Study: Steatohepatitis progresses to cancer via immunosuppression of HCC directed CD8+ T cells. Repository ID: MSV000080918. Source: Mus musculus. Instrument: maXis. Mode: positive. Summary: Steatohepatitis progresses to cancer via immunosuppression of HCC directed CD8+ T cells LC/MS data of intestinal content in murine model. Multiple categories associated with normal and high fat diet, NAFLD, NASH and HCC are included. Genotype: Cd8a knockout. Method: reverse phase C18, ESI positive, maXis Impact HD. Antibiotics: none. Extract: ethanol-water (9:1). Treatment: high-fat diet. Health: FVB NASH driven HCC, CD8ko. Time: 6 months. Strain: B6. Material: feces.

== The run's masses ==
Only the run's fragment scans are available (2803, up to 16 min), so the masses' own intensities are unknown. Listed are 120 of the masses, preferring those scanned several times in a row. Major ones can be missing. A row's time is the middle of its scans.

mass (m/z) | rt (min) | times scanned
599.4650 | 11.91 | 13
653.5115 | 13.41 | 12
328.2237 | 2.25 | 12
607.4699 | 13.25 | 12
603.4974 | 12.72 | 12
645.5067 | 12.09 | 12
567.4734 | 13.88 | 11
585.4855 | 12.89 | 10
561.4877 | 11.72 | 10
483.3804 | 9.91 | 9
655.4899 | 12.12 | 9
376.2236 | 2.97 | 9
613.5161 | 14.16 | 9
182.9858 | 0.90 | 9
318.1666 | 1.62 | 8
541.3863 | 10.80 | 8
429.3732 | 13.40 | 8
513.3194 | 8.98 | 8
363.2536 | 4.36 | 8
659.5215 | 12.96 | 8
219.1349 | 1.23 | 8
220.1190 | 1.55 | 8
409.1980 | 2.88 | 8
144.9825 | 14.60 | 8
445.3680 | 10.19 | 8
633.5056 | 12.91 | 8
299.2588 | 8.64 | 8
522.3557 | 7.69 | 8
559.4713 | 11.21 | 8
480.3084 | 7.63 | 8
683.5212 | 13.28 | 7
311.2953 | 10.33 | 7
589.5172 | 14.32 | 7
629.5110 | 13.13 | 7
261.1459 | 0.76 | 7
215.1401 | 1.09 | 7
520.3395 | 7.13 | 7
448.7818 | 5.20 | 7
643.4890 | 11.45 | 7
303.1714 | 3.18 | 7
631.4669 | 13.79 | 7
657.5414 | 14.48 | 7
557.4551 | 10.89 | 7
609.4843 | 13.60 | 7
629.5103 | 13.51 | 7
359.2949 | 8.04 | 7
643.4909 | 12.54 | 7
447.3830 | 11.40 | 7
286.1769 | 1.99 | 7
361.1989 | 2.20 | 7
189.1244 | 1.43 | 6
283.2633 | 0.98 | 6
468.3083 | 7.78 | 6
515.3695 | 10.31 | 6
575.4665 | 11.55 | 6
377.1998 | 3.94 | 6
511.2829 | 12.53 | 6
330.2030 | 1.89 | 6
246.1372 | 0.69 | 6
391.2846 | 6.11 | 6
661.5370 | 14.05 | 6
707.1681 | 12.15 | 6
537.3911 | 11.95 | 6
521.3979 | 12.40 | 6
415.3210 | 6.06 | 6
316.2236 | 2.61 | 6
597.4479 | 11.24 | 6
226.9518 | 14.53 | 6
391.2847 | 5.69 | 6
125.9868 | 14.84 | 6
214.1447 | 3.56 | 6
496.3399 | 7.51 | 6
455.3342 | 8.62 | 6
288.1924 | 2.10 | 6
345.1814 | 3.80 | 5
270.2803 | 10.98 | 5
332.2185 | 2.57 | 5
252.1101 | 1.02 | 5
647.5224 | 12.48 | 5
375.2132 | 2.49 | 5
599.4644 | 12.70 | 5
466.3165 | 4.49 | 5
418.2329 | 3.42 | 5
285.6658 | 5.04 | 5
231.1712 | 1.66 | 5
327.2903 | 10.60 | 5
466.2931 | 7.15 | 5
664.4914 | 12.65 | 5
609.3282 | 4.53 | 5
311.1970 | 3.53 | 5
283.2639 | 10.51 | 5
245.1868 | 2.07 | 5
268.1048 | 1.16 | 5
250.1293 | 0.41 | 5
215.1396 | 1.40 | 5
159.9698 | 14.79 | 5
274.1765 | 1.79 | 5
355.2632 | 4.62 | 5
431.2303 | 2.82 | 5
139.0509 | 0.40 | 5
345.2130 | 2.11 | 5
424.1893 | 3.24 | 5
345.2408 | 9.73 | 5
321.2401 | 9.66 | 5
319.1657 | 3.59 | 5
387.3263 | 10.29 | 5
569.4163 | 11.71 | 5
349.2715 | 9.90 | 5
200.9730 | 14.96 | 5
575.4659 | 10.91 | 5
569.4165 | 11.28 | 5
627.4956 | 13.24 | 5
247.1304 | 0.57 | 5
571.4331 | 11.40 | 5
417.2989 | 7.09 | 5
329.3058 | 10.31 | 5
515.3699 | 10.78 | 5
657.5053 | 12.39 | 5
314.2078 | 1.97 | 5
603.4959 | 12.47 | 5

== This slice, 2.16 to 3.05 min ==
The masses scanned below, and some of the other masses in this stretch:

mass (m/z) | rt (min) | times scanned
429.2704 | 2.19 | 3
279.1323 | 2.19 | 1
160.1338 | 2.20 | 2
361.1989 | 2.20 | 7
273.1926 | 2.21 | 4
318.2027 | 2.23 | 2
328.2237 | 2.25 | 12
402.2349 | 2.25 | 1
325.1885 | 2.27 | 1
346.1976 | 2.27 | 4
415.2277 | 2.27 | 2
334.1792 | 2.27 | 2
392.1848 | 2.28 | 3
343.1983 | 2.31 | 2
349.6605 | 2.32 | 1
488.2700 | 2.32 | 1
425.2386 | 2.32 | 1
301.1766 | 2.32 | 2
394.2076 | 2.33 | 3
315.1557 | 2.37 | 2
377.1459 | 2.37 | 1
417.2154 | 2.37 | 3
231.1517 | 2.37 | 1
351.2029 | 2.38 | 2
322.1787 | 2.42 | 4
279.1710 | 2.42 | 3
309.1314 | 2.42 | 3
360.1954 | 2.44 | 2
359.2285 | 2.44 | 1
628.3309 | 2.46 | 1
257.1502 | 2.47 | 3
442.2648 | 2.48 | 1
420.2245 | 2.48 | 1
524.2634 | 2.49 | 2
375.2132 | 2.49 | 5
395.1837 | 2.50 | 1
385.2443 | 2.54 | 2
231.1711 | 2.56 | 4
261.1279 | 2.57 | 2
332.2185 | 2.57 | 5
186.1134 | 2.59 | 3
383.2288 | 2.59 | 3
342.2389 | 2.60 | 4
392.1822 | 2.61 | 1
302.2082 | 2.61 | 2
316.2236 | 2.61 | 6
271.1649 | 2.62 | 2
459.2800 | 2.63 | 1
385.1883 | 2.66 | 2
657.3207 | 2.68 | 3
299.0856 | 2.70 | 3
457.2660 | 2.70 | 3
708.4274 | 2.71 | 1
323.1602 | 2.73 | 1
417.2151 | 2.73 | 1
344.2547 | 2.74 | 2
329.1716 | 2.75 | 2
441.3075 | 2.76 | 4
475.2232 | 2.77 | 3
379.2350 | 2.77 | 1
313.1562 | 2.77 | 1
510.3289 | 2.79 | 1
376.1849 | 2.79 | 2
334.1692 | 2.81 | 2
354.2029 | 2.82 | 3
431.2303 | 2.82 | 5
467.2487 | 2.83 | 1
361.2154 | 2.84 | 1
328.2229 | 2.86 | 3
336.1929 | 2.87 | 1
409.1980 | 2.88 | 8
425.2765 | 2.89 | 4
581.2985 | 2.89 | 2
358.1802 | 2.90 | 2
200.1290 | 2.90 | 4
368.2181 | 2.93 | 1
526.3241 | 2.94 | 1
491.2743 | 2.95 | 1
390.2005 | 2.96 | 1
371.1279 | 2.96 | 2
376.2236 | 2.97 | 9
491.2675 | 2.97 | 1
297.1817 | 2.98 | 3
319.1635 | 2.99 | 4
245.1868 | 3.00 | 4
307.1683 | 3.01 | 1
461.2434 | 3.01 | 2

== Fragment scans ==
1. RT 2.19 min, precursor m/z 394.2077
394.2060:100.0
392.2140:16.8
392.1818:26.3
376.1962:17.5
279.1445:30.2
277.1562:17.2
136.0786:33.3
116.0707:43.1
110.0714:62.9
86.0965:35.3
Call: Precursor loses H2O to 376.1962. Fragments with one fitting formula: 116.0707 C5H10NO2+, 86.0965 C5H12N+. Often a marker: 86.0965 (leucine or isoleucine immonium); isomers are possible. Formula: undetermined. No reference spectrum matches.

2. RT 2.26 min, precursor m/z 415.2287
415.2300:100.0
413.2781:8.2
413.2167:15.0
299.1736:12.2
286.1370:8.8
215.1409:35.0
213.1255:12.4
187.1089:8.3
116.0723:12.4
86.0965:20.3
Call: Fragments with one fitting formula: 116.0723 C5H10NO2+, 86.0965 C5H12N+. Often a marker: 86.0965 (leucine or isoleucine immonium); isomers are possible. Formula: undetermined. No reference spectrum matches.

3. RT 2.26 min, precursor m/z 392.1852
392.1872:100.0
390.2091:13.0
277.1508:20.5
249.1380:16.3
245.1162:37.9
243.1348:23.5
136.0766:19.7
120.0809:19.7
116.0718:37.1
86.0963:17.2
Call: Fragments with one fitting formula: 116.0718 C5H10NO2+, 86.0963 C5H12N+. Often a marker: 86.0963 (leucine or isoleucine immonium); isomers are possible. Formula: undetermined. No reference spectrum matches.

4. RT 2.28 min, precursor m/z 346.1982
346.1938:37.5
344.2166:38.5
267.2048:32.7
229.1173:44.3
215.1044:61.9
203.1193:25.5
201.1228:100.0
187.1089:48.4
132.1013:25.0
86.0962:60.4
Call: Ion C15H28N3O6+, likely [M+H]+ of C15H27N3O6; structure open. This scan alone may not settle the call. (p = 0.92).
Fragment ions: 229.1173 = C10H17N2O4+; 215.1044 = C9H15N2O4+; 203.1193 = C12H15N2O+; 201.1228 = C9H17N2O3+; 187.1089 = C8H15N2O3+; 132.1013 = C6H14NO2+; 86.0962 = C5H12N+

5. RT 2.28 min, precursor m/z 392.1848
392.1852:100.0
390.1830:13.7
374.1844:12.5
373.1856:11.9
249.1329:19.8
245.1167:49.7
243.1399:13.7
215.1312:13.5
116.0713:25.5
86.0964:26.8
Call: Fragments with one fitting formula: 116.0713 C5H10NO2+, 86.0964 C5H12N+. Often a marker: 86.0964 (leucine or isoleucine immonium); isomers are possible. Formula: undetermined. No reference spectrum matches.

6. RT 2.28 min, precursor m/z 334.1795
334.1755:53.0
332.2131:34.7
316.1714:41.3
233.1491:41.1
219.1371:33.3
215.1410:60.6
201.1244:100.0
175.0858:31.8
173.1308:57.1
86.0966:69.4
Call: Ion C17H24N3O4+, likely [M+H]+ of C17H23N3O4; structure open. This scan alone may not settle the call. (p = 0.72).
Chance of each structure for C17H23N3O4 [M+H]+: Ala-Pro-Phe, CC(N)C(=O)N1CCCC1C(=O)NC(Cc1ccccc1)C(=O)O 49%; not listed 51%
Fragment ions: 334.1755 = C17H24N3O4+ precursor; 215.1410 = C10H19N2O3+; 201.1244 = C9H17N2O3+; 175.0858 = C10H11N2O+; 173.1308 = C8H17N2O2+; 86.0966 = C5H12N+

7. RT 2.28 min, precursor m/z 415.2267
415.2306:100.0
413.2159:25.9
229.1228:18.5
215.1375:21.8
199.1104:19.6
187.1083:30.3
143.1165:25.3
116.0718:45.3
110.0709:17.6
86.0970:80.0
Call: Fragments with one fitting formula: 116.0718 C5H10NO2+, 86.0970 C5H12N+. Often a marker: 86.0970 (leucine or isoleucine immonium); isomers are possible. Formula: undetermined. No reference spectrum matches.

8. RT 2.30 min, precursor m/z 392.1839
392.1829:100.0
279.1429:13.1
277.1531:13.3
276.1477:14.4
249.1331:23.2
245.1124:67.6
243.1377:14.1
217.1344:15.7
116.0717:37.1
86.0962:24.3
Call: Fragments with one fitting formula: 116.0717 C5H10NO2+, 86.0962 C5H12N+. Often a marker: 86.0962 (leucine or isoleucine immonium); isomers are possible. Formula: undetermined. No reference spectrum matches.

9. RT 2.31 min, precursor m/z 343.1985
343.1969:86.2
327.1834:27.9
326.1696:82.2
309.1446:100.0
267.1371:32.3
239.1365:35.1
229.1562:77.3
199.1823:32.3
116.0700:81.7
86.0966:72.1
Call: Ion C15H27N4O5+, likely [M+H]+ of C15H26N4O5; structure open. (p = 0.92).
Fragment ions: 343.1969 = C15H27N4O5+ precursor; 326.1696 = C15H24N3O5+ (NH3 lost); 267.1371 = C13H19N2O4+ (C2H8N2O lost); 239.1365 = C7H19N4O5+; 229.1562 = C11H21N2O3+; 199.1823 = C11H23N2O+; 116.0700 = C5H10NO2+; 86.0966 = C5H12N+

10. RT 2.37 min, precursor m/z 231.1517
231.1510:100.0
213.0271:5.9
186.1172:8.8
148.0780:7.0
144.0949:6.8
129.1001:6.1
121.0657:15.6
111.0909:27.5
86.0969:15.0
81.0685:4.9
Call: Fragments with one fitting formula: 86.0969 C5H12N+. Often a marker: 86.0969 (leucine or isoleucine immonium); isomers are possible. Formula candidates: C14H19N2O+, score 0.18. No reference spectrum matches.

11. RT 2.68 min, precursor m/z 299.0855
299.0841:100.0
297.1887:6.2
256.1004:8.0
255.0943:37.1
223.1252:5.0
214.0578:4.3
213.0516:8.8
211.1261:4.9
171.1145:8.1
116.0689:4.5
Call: Precursor loses CO2 to 255.0943. Formula: undetermined. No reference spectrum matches.

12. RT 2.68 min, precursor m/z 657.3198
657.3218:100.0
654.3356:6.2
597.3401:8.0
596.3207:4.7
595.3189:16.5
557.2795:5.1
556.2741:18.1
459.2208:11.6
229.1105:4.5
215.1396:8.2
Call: Ion formula probably C30H46N6NaO9+. Another ion of the same compound would help confirm this. (p = 0.55).
Fragment ions: 657.3218 = C30H46N6NaO9+ precursor; 229.1105 = C12H13N4O+

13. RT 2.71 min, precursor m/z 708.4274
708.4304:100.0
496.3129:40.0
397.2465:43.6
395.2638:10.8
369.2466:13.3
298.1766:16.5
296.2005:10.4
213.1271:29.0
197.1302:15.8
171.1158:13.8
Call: [M+H]+ of C34H57N7O9; probably CC(C)C(NC(=O)C(NC(=O)C1CCCN1C(=O)C(N)C(C)O)C(C)C)C(=O)NC(C(=O)N1CCCC1C(=O)N1CCCC1C(=O)O)C(C)C or a near isomer. (p = 0.75). Class: Polypeptides.
Fragment ions: 708.4304 = C34H58N7O9+ precursor; 213.1271 = C15H17O+; 197.1302 = C10H17N2O2+; 171.1158 = C13H15+

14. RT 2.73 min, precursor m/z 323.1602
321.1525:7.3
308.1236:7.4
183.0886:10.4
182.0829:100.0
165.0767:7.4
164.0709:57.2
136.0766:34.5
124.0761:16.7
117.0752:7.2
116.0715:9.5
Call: Ion formula probably C16H23N2O5+. (p = 0.51).
Fragment ions: 182.0829 = C9H12NO3+; 164.0709 = C9H10NO2+; 136.0766 = C8H10NO+; 124.0761 = C7H10NO+; 116.0715 = C5H10NO2+

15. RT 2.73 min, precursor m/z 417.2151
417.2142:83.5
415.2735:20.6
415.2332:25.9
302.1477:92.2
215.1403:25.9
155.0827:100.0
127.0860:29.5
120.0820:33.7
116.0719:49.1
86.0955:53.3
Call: Ion C21H29N4O5+, likely [M+H]+ of C21H28N4O5; structure open. This scan alone may not settle the call. (p = 0.85).
Chance of each structure for C21H28N4O5 [M+H]+: NCC(=O)N1CCCC1C(=O)NC(Cc1ccccc1)C(=O)N1CCCC1C(=O)O (in silico) 13%; not listed 87%
Fragment ions: 417.2142 = C21H29N4O5+ precursor; 215.1403 = C10H19N2O3+; 155.0827 = C7H11N2O2+; 127.0860 = C6H11N2O+; 120.0820 = C8H10N+; 116.0719 = C5H10NO2+; 86.0955 = C5H12N+

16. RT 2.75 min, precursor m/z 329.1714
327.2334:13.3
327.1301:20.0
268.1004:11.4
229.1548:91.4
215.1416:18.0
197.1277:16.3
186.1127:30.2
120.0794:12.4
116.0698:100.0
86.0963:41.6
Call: Ion formula probably C15H25N2O6+. This scan alone may not settle the call. (p = 0.80).
Fragment ions: 229.1548 = C11H21N2O3+; 215.1416 = C10H19N2O3+; 197.1277 = C10H17N2O2+; 186.1127 = C9H16NO3+; 116.0698 = C5H10NO2+; 86.0963 = C5H12N+

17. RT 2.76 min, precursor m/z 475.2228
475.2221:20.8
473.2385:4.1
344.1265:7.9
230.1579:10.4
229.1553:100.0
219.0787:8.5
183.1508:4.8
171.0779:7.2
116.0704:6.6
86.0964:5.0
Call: Ion C20H35N4O7S+, likely [M+H]+ of C20H34N4O7S; structure open. This scan alone may not settle the call. (p = 0.92).
Chance of each structure for C20H34N4O7S [M+H]+: CCC(C)C(NC(=O)C1CCCN1C(=O)C(CCSC)NC(=O)C(N)CC(=O)O)C(=O)O (in silico) 8%; CSCCC(NC(=O)C(N)CC(=O)O)C(=O)N1CCCC1C(=O)NC(CC(C)C)C(=O)O (in silico) 3%; not listed 89%
Fragment ions: 475.2221 = C20H35N4O7S+ precursor; 344.1265 = C14H22N3O5S+; 229.1553 = C11H21N2O3+; 183.1508 = C10H19N2O+; 171.0779 = C7H11N2O3+; 116.0704 = C5H10NO2+; 86.0964 = C5H12N+

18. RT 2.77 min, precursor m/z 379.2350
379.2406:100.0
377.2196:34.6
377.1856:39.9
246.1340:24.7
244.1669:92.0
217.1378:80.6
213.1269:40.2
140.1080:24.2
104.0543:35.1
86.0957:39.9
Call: Fragments with one fitting formula: 86.0957 C5H12N+. Often a marker: 86.0957 (leucine or isoleucine immonium); isomers are possible. Formula: undetermined. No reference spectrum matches.

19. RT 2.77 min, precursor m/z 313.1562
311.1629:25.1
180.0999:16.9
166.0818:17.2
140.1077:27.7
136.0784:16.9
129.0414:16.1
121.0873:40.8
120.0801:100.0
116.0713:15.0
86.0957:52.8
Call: Ion C18H21N2O3+, likely [M+H]+ of C18H20N2O3; structure open. (p = 0.81).
Chance of each structure for C18H20N2O3 [M+H]+: Phe-Phe, NC(Cc1ccccc1)C(=O)NC(Cc1ccccc1)C(=O)O 26%; not listed 74%
Fragment ions: 140.1077 = C8H14NO+; 121.0873 = C5H13O3+; 120.0801 = C8H10N+; 116.0713 = C5H10NO2+; 86.0957 = C5H12N+

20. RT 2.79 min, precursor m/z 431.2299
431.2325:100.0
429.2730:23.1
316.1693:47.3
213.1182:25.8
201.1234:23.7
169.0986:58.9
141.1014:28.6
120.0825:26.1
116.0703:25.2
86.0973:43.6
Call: Ion formula probably C22H31N4O5+. This scan alone may not settle the call. (p = 0.83).
Fragment ions: 431.2325 = C22H31N4O5+ precursor; 213.1182 = C5H17N4O5+; 201.1234 = C9H17N2O3+; 169.0986 = C8H13N2O2+; 141.1014 = C7H13N2O+; 120.0825 = C8H10N+; 116.0703 = C5H10NO2+; 86.0973 = C5H12N+

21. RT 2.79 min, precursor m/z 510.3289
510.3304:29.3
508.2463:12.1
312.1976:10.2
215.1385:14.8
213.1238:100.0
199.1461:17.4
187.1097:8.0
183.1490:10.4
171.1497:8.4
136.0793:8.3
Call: Ion C25H44N5O6+, likely [M+H]+ of C25H43N5O6; structure open. This scan alone may not settle the call. (p = 0.86).
Chance of each structure for C25H43N5O6 [M+H]+: CC(C)C(N)C(=O)NC(C(=O)NC(C(=O)N1CCCC1C(=O)N1CCCC1C(=O)O)C(C)C)C(C)C 39%; CC(C)C(N)C(=O)NC(C(=O)N1CCCC1C(=O)NC(C(=O)N1CCCC1C(=O)O)C(C)C)C(C)C 3%; not listed 58%
Fragment ions: 510.3304 = C25H44N5O6+ precursor; 213.1238 = C10H17N2O3+; 199.1461 = C10H19N2O2+; 187.1097 = C8H15N2O3+; 183.1490 = C10H19N2O+; 171.1497 = C9H19N2O+

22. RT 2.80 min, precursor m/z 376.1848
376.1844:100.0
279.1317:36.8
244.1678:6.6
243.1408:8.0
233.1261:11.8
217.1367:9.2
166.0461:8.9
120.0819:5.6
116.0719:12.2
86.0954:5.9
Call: Ion C19H26N3O5+, likely [M+H]+ of C19H25N3O5; structure open. This scan alone may not settle the call. (p = 0.71).
Fragment ions: 376.1844 = C19H26N3O5+ precursor; 244.1678 = C11H22N3O3+; 243.1408 = C16H19O2+; 217.1367 = C13H17N2O+; 166.0461 = C3H8N3O5+; 120.0819 = C8H10N+; 116.0719 = C5H10NO2+; 86.0954 = C5H12N+

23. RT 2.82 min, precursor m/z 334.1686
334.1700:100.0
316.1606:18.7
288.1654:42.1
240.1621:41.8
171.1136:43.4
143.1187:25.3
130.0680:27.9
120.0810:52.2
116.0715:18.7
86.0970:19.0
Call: Ion formula C15H28NO5S+; adduct and structure open. This scan alone may not settle the call.

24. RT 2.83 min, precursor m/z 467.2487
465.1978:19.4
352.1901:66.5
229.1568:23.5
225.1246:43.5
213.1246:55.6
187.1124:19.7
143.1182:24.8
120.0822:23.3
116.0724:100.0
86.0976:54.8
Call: Fragments with one fitting formula: 116.0724 C5H10NO2+, 86.0976 C5H12N+. Often a marker: 86.0976 (leucine or isoleucine immonium); isomers are possible. Formula: undetermined. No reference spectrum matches.

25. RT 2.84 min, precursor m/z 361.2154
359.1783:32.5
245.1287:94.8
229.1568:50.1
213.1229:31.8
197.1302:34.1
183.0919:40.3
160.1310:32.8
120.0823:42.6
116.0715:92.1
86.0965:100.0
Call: Fragments with one fitting formula: 116.0715 C5H10NO2+, 86.0965 C5H12N+. Often a marker: 86.0965 (leucine or isoleucine immonium); isomers are possible. Formula: undetermined. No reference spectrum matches.

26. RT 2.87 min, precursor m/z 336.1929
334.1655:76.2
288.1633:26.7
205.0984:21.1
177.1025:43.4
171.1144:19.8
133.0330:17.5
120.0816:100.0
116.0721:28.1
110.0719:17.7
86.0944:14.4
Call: Ion C17H26N3O4+, likely [M+H]+ of C17H25N3O4; structure open. This scan alone may not settle the call. (p = 0.71).
Chance of each structure for C17H25N3O4 [M+H]+: Phe-Ala-Val, CC(NC(=O)C(N)Cc1ccccc1)C(=O)NC(C(=O)O)C(C)C 12%; Phe-Gly-Leu, CC(C)CC(NC(=O)CNC(=O)C(N)Cc1ccccc1)C(=O)O 9%; Leu-Gly-Phe, CC(C)CC(N)C(=O)NCC(=O)NC(Cc1ccccc1)C(=O)O 7%; Gly-Phe-Ile, CCC(C)C(NC(=O)C(Cc1ccccc1)NC(=O)CN)C(=O)O 7%; Phe-Gly-Ile, CCC(C)C(NC(=O)CNC(=O)C(N)Cc1ccccc1)C(=O)O 5%; not listed 60%
Fragment ions: 205.0984 = C11H13N2O2+; 177.1025 = C10H13N2O+; 171.1144 = C8H15N2O2+; 120.0816 = C8H10N+; 116.0721 = C5H10NO2+; 110.0719 = C5H8N3+

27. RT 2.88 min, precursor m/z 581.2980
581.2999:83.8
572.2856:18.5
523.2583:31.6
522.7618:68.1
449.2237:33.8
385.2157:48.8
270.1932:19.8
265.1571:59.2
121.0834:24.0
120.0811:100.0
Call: Formula: undetermined. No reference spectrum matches.

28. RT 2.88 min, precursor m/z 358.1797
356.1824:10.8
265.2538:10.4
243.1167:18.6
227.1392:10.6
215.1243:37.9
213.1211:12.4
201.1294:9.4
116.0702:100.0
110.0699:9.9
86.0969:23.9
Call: Ion C16H28N3O4S+, likely [M+H]+ of C16H27N3O4S; structure open. This scan alone may not settle the call. (p = 0.72).
Fragment ions: 243.1167 = C11H19N2O2S+; 227.1392 = C11H19N2O3+; 215.1243 = C10H19N2OS+; 201.1294 = C14H17O+; 116.0702 = C5H10NO2+; 86.0969 = C5H12N+

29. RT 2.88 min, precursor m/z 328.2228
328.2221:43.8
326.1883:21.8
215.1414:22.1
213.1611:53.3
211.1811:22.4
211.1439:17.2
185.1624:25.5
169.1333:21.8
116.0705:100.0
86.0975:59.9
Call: Ion C16H30N3O4+, likely [M+H]+ of C16H29N3O4; structure open. (p = 0.80).
Chance of each structure for C16H29N3O4 [M+H]+: Ile-Val-Pro, CCC(C)C(N)C(=O)NC(C(=O)N1CCCC1C(=O)O)C(C)C 21%; Leu-Val-Pro, CC(C)CC(N)C(=O)NC(C(=O)N1CCCC1C(=O)O)C(C)C 12%; Val-Ile-Pro, CCC(C)C(NC(=O)C(N)C(C)C)C(=O)N1CCCC1C(=O)O 11%; Val-Leu-Pro, CC(C)CC(NC(=O)C(N)C(C)C)C(=O)N1CCCC1C(=O)O 5%; not listed 51%
Fragment ions: 328.2221 = C16H30N3O4+ precursor; 215.1414 = C10H19N2O3+; 213.1611 = C11H21N2O2+; 211.1811 = C12H23N2O+; 211.1439 = C11H19N2O2+; 169.1333 = C9H17N2O+; 116.0705 = C5H10NO2+; 86.0975 = C5H12N+

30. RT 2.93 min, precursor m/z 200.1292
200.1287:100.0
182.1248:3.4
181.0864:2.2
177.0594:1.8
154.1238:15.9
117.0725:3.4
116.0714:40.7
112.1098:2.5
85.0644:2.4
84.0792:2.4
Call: Ion C10H18NO3+, likely [M+H]+ of C10H17NO3; structure open. This scan alone may not settle the call. (p = 0.85).
Fragment ions: 200.1287 = C10H18NO3+ precursor; 154.1238 = C9H16NO+ (CH2O2 lost); 116.0714 = C5H10NO2+ (C5H8O lost); 85.0644 = C5H9O+

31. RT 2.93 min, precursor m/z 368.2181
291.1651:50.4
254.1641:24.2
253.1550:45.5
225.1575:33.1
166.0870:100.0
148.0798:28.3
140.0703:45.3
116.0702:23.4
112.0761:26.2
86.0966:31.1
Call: Ion C18H30N3O5+, likely [M+H]+ of C18H29N3O5; structure open. (p = 0.90).
Chance of each structure for C18H29N3O5 [M+H]+: CCC(C)C(NC(=O)C1CCCN1C(C)=O)C(=O)N1CCCC1C(=O)O (in silico) 9%; CC(=O)N1CCCC1C(=O)NC(CC(C)C)C(=O)N1CCCC1C(=O)O (in silico) 5%; not listed 86%
Fragment ions: 253.1550 = C13H21N2O3+; 166.0870 = C9H12NO2+; 140.0703 = C7H10NO2+; 116.0702 = C5H10NO2+; 112.0761 = C6H10NO+; 86.0966 = C5H12N+

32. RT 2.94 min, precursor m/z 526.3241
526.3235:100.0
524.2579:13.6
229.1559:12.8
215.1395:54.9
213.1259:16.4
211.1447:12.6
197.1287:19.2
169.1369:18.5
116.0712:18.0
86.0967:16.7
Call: Ion C25H44N5O7+, likely [M+H]+ of C25H43N5O7; structure open. This scan alone may not settle the call. (p = 0.86).
Fragment ions: 526.3235 = C25H44N5O7+ precursor; 229.1559 = C11H21N2O3+; 215.1395 = C10H19N2O3+; 213.1259 = C10H17N2O3+; 211.1447 = C11H19N2O2+; 197.1287 = C10H17N2O2+; 116.0712 = C5H10NO2+; 86.0967 = C5H12N+

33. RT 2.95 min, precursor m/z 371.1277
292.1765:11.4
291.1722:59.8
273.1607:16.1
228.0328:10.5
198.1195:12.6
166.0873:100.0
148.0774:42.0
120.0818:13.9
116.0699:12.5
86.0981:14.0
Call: Precursor loses SO3 to 291.1722. Fragments with one fitting formula: 120.0818 C8H10N+, 116.0699 C5H10NO2+, 86.0981 C5H12N+. Formula candidates: C16H23N2O6S+, score 0.09. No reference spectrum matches.

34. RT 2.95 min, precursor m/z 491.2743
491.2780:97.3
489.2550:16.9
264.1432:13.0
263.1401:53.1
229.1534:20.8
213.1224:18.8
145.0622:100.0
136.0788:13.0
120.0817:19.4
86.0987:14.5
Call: Fragments with one fitting formula: 120.0817 C8H10N+. Often a marker: 120.0817 (phenylalanine immonium); isomers are possible. Formula: undetermined. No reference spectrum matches.

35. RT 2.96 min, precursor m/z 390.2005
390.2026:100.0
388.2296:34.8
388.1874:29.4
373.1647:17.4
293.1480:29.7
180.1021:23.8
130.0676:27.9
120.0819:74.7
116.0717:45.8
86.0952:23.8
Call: Elutes with scan 31, and the two masses fit one molecule, C18H29N3O5, as [M+H]+ there and [M+Na]+ here. Without that clue: Ion formula probably C20H28N3O5+. The call may need more than this one scan. (p = 0.50).
Fragment ions: 390.2026 = C20H28N3O5+ precursor; 293.1480 = C15H21N2O4+ (C5H7NO lost); 180.1021 = C10H14NO2+; 120.0819 = C8H10N+; 116.0717 = C5H10NO2+; 86.0952 = C5H12N+

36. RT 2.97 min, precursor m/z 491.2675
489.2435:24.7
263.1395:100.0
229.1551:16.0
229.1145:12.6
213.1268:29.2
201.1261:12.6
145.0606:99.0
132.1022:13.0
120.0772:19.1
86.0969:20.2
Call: Fragments with one fitting formula: 86.0969 C5H12N+. Often a marker: 86.0969 (leucine or isoleucine immonium); isomers are possible. Formula: undetermined. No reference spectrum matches.

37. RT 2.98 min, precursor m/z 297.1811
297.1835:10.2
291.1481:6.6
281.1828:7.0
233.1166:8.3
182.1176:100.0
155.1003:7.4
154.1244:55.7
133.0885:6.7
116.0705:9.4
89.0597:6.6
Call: Ion C15H25N2O4+, likely [M+H]+ of C15H24N2O4; structure open. This scan alone may not settle the call. (p = 0.77).
Fragment ions: 297.1835 = C15H25N2O4+ precursor; 233.1166 = C14H17O3+; 182.1176 = C10H16NO2+; 154.1244 = C9H16NO+; 116.0705 = C5H10NO2+

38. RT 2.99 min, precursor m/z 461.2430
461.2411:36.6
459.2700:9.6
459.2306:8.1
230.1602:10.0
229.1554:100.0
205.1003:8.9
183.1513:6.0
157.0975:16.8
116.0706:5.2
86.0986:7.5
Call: Ion C20H37N4O6S+, likely [M+H]+ of C20H36N4O6S; structure open. (p = 0.90).
Chance of each structure for C20H36N4O6S [M+H]+: CCC(C)C(NC(=O)C1CCCN1C(=O)C(CCSC)NC(=O)C(N)C(C)O)C(=O)O (in silico) 8%; CSCCC(NC(=O)C(N)C(C)O)C(=O)N1CCCC1C(=O)NC(CC(C)C)C(=O)O (in silico) 3%; not listed 89%
Fragment ions: 461.2411 = C20H37N4O6S+ precursor; 229.1554 = C11H21N2O3+; 183.1513 = C10H19N2O+; 157.0975 = C7H13N2O2+; 116.0706 = C5H10NO2+

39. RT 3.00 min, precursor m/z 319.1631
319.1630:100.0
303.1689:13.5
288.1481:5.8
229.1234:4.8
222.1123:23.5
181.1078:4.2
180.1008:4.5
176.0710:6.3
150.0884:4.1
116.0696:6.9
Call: Appears at about the same time as scan 37, and the two masses fit one molecule, C15H24N2O4, as [M+H]+ there and [M+Na]+ here. Going by this scan only: Ion formula probably C17H23N2O4+. This scan alone may not settle the call. (p = 0.73).
Fragment ions: 319.1630 = C17H23N2O4+ precursor; 229.1234 = C15H17O2+ (C2H6N2O2 lost); 222.1123 = C12H16NO3+ (C5H7NO lost); 180.1008 = C10H14NO2+; 176.0710 = C10H10NO2+; 116.0696 = C5H10NO2+

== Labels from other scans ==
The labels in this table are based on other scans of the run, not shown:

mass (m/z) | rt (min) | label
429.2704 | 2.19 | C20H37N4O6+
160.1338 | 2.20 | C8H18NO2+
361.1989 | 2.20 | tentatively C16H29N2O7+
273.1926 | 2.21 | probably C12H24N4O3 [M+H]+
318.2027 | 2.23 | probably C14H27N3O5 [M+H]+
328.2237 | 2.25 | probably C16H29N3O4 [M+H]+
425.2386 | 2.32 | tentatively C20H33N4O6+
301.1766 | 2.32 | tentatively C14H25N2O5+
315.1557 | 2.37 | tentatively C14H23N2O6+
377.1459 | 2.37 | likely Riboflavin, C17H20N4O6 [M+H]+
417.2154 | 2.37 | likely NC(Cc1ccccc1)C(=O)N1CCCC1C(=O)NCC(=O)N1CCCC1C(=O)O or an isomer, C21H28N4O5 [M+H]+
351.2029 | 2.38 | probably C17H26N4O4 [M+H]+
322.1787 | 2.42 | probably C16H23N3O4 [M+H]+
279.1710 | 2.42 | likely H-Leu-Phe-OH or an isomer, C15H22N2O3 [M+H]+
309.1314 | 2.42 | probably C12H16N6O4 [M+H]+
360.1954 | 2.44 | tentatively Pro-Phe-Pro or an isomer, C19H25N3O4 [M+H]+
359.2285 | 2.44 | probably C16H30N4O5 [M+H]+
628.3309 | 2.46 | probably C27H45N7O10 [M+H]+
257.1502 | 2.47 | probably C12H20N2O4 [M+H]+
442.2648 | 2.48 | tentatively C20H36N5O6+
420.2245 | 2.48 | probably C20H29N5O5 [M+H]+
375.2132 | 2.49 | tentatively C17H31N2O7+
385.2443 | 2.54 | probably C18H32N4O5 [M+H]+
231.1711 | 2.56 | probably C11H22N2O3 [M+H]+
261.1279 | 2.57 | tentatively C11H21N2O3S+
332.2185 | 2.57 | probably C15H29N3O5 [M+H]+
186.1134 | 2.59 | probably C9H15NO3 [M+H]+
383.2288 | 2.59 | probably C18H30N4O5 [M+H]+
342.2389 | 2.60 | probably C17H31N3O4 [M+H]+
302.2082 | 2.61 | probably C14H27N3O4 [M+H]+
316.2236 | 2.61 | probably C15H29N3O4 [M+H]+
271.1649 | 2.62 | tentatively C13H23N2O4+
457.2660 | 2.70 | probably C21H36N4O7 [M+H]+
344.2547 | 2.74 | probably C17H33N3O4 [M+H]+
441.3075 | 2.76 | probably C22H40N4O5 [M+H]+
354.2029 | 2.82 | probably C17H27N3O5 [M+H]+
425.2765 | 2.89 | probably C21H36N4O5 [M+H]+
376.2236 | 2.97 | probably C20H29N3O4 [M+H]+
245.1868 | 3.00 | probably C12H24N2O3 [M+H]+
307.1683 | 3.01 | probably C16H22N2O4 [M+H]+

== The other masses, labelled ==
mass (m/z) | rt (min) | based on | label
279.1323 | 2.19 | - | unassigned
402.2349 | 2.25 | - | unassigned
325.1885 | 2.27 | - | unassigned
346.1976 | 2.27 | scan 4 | probably C15H27N3O6 [M+H]+
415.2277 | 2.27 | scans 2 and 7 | unassigned
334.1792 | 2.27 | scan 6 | probably C17H23N3O4 [M+H]+
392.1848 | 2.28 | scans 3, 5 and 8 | unassigned
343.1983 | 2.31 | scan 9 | probably C15H26N4O5 [M+H]+
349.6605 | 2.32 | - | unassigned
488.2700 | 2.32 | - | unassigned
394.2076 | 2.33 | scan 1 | unassigned
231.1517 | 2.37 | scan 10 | unassigned
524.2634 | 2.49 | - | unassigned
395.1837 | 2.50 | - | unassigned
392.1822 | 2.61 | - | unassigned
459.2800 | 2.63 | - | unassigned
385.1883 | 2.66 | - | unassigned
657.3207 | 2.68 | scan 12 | tentatively C30H46N6NaO9+
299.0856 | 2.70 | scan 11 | unassigned
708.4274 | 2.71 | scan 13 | likely CC(C)C(NC(=O)C(NC(=O)C1CCCN1C(=O)C(N)C(C)O)C(C)C)C(=O)NC(C(=O)N1CCCC1C(=O)N1CCCC1C(=O)O)C(C)C or an isomer, C34H57N7O9 [M+H]+
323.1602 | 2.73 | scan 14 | tentatively C16H23N2O5+
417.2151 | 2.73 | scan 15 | probably C21H28N4O5 [M+H]+
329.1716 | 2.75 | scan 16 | tentatively C15H25N2O6+
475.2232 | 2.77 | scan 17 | probably C20H34N4O7S [M+H]+
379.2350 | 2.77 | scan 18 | unassigned
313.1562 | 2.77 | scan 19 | probably C18H20N2O3 [M+H]+
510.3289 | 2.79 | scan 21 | probably C25H43N5O6 [M+H]+
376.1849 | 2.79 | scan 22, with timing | probably C19H25N3O5 [M+H]+, though it may just be [M+Na]+ of the molecule that gives 354.2029 (C17H27N3O5)
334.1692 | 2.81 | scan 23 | probably C15H28NO5S+
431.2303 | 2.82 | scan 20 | tentatively C22H31N4O5+
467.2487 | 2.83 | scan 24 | unassigned
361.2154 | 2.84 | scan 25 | unassigned
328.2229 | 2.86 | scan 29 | probably C16H29N3O4 [M+H]+
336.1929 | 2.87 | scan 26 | probably C17H25N3O4 [M+H]+
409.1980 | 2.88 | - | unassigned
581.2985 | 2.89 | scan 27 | unassigned
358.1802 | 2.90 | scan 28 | probably C16H27N3O4S [M+H]+
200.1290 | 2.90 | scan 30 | probably C10H17NO3 [M+H]+
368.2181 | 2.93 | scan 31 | probably C18H29N3O5 [M+H]+
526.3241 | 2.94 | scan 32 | probably C25H43N5O7 [M+H]+
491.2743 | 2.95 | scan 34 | unassigned
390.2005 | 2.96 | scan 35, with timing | tentatively C20H28N3O5+, though it may just be [M+Na]+ of the molecule that gives 368.2181 (C18H29N3O5)
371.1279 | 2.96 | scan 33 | unassigned
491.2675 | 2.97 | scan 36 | unassigned
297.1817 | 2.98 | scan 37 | probably C15H24N2O4 [M+H]+
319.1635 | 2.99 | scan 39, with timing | tentatively C17H23N2O4+, though it may just be [M+Na]+ of the molecule that gives 297.1817 (C15H24N2O4)
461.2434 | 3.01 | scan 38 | probably C20H36N4O6S [M+H]+